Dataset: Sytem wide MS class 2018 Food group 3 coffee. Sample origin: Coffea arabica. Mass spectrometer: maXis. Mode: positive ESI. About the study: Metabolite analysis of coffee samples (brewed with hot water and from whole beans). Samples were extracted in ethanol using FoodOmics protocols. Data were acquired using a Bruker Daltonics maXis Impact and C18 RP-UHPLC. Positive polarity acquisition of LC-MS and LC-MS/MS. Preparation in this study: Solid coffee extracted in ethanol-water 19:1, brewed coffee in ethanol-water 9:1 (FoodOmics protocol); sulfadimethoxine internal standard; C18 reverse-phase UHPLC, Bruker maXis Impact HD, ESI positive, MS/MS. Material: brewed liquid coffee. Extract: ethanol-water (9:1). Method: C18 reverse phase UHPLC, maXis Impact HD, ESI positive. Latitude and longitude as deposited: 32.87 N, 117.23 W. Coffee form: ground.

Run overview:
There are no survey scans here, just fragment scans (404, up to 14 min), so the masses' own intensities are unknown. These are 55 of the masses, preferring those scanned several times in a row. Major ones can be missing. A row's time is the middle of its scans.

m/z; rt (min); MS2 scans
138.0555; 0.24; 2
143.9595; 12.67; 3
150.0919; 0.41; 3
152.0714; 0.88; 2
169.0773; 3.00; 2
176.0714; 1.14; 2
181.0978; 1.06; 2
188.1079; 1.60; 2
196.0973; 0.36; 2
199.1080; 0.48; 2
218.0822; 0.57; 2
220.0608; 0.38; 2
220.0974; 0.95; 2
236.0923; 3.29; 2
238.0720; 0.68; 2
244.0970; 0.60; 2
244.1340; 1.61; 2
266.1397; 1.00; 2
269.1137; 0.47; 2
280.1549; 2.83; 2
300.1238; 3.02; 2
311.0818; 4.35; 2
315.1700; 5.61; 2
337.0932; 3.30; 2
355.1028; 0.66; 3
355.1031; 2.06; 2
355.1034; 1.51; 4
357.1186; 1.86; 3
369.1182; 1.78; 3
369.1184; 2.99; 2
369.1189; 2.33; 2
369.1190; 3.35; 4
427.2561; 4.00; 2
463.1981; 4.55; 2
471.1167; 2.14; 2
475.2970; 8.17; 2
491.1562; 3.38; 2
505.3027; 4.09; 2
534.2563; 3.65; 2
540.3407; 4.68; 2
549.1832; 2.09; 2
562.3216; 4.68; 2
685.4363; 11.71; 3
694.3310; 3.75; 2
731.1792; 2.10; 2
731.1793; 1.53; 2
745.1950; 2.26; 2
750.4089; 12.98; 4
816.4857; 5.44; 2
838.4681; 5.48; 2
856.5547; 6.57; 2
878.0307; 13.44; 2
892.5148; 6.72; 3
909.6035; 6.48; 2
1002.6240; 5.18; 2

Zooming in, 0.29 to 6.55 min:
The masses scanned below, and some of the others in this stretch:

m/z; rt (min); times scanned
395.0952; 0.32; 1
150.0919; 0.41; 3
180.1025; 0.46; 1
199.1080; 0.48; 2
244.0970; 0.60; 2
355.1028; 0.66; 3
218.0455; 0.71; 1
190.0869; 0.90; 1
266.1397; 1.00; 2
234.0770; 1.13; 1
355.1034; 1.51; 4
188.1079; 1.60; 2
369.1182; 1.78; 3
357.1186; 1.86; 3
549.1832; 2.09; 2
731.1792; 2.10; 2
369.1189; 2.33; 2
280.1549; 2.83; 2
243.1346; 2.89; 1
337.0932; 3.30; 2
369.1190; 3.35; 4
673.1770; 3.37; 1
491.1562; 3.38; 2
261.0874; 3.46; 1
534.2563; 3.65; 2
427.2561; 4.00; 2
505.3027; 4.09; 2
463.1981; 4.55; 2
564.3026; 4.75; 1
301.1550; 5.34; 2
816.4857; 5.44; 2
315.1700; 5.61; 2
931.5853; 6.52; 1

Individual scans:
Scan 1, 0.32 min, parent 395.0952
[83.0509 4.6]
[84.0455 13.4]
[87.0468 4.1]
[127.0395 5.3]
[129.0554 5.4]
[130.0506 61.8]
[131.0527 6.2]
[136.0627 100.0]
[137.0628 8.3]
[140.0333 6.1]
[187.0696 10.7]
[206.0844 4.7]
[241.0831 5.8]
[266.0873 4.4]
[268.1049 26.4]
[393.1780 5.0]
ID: Fragments with one fitting formula: 130.0506 C5H8NO3+, 129.0554 C6H9O3+, 84.0455 C4H6NO+.

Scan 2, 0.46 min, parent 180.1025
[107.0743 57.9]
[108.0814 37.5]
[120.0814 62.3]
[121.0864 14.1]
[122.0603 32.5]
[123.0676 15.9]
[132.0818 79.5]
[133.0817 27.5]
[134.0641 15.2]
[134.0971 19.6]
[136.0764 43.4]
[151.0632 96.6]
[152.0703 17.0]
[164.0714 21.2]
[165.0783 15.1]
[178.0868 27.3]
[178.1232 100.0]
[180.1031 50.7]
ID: C10H14NO2+; most likely C10H13NO2 as [M+H]+. No structure assigned. Estimated probability 0.94. Class: Pyridines and derivatives.
Ranked candidates for C10H13NO2 [M+H]+: 6-methyl-2-propylpyridine-3-carboxylic acid, CCCc1nc(C)ccc1C(=O)O, p=39% | other, p=61%
Fragment ions: 107.0743 = C7H9N+• | 108.0814 = C7H10N+ (loss of C3H4O2) | 120.0814 = C8H10N+ (loss of C2H4O2) | 122.0603 = C7H8NO+ (loss of C3H6O) | 123.0676 = C7H9NO+• | 132.0818 = C9H10N+ (loss of CH4O2) | 134.0971 = C9H12N+ (loss of CH2O2) | 136.0764 = C8H10NO+ (loss of C2H4O) | 151.0632 = C8H9NO2+• | 152.0703 = C8H10NO2+ (loss of C2H4) | 164.0714 = C9H10NO2+ (loss of CH4) | 165.0783 = C9H11NO2+• | 180.1031 = precursor

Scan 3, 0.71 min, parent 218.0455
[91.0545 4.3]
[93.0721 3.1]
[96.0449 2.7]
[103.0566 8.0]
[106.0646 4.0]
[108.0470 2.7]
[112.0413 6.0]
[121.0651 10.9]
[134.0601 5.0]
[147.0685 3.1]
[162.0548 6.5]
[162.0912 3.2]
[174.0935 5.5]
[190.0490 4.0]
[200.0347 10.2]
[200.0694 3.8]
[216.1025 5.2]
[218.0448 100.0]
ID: Losses from the precursor: H2O to 200.0347. Fragments with one fitting formula: 96.0449 C5H6NO+, 91.0545 C7H7+. Commonly read as 91.0545 (benzyl or tropylium), though other structures fit.

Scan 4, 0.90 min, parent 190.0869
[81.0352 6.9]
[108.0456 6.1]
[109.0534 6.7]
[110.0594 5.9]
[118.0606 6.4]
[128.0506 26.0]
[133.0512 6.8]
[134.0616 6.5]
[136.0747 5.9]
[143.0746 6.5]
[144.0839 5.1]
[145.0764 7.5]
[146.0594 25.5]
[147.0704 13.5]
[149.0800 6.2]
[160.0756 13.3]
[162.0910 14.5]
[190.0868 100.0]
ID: Best ion formula, uncertain: C11H12NO2+. The call may need more than this one scan.

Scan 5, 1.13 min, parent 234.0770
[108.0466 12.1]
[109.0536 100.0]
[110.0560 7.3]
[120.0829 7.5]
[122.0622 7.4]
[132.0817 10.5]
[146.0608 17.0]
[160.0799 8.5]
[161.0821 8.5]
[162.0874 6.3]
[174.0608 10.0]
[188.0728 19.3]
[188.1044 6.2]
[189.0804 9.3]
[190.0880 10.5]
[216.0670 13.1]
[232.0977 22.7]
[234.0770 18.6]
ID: Best ion formula, uncertain: C12H12NO4+. The call may need more than this one scan. Estimated probability 0.80.
Fragment ions: 109.0536 = C6H7NO+• | 132.0817 = C9H10N+ | 146.0608 = C9H8NO+ (loss of C3H4O3) | 190.0880 = C11H12NO2+ (loss of CO2) | 216.0670 = C12H10NO3+ (loss of H2O) | 234.0770 = precursor

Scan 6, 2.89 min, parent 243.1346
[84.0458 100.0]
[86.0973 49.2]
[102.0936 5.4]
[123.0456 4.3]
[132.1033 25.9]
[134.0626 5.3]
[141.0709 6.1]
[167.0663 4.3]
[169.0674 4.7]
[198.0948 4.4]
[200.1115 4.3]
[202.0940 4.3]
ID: Fragments with one fitting formula: 132.1033 C6H14NO2+, 86.0973 C5H12N+. Commonly read as 86.0973 (leucine or isoleucine immonium), though other structures fit.

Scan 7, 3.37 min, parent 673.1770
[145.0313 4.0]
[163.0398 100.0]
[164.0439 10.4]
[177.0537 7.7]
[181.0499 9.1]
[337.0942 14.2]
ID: The ion is C32H33O16+. This scan alone may not settle the call. Estimated probability 0.93.
Fragment ions: 163.0398 = C9H7O3+ | 181.0499 = C9H9O4+ | 337.0942 = C16H17O8+

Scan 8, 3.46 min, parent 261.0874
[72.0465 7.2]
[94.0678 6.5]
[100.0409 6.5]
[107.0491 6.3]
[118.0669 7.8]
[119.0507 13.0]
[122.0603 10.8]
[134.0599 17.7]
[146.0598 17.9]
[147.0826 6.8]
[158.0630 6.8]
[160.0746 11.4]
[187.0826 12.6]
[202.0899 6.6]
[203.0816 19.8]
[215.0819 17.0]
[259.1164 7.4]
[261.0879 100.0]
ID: C13H13N2O4+; most likely C13H12N2O4 as [M+H]+. No structure assigned.

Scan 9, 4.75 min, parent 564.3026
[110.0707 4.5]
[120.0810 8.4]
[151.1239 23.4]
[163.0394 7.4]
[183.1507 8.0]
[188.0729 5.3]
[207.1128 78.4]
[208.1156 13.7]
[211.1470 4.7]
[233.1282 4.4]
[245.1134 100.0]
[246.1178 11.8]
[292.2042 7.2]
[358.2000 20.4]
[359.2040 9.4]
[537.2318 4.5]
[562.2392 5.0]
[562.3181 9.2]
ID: Fragments with one fitting formula: 151.1239 C9H15N2+, 120.0810 C8H10N+.

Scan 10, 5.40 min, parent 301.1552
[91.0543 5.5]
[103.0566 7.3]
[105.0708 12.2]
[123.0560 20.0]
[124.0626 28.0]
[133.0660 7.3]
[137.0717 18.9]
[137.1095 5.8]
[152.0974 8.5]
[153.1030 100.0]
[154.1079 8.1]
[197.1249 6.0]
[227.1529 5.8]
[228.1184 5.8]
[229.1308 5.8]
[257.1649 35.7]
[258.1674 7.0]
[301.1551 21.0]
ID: Best ion formula, uncertain: C17H21N2O3+. Estimated probability 0.66.
Fragment ions: 91.0543 = C7H7+ | 105.0708 = C8H9+ | 123.0560 = C6H7N2O+ | 133.0660 = C9H9O+ | 137.0717 = C7H9N2O+ | 153.1030 = C8H13N2O+ | 257.1649 = C16H21N2O+ (loss of CO2) | 301.1551 = precursor

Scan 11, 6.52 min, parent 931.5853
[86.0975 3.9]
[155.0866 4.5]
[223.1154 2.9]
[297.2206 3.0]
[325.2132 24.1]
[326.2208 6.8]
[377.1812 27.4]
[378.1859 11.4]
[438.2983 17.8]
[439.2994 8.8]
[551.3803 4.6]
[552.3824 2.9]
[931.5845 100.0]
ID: Fragments with one fitting formula: 155.0866 C12H11+, 86.0975 C5H12N+.

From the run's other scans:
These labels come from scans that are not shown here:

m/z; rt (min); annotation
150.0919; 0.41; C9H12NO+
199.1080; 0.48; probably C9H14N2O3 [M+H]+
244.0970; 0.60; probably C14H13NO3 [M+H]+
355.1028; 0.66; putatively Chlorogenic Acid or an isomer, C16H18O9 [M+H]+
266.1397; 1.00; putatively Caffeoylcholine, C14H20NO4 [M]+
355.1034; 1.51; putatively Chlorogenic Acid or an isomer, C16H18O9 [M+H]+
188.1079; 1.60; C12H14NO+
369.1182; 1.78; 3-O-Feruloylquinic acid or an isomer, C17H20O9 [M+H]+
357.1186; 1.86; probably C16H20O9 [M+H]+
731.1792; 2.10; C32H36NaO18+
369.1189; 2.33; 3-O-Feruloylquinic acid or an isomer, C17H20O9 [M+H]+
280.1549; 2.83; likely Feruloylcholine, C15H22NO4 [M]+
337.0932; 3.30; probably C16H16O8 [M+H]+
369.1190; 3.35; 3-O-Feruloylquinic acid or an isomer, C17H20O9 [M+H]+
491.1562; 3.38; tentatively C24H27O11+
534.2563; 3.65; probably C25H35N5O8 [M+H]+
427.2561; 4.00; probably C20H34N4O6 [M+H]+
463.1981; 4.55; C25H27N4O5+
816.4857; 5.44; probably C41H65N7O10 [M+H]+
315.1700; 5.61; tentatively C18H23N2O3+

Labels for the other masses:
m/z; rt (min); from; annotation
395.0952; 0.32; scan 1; no label
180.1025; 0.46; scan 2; probably C10H13NO2 [M+H]+
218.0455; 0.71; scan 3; no label
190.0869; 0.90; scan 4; tentatively C11H12NO2+
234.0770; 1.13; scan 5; tentatively C12H12NO4+
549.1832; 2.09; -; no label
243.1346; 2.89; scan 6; no label
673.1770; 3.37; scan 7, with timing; probably [2M+H]+ of the molecule that gives 337.0932 (C16H16O8)
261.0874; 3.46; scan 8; probably C13H12N2O4 [M+H]+
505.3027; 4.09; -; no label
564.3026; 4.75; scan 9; no label
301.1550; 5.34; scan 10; tentatively C17H21N2O3+
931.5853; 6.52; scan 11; no label

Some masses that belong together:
- At 3.30 min, 2 masses probably come from one molecule, C16H16O8: 337.0932 [M+H]+ and 673.1770 [2M+H]+.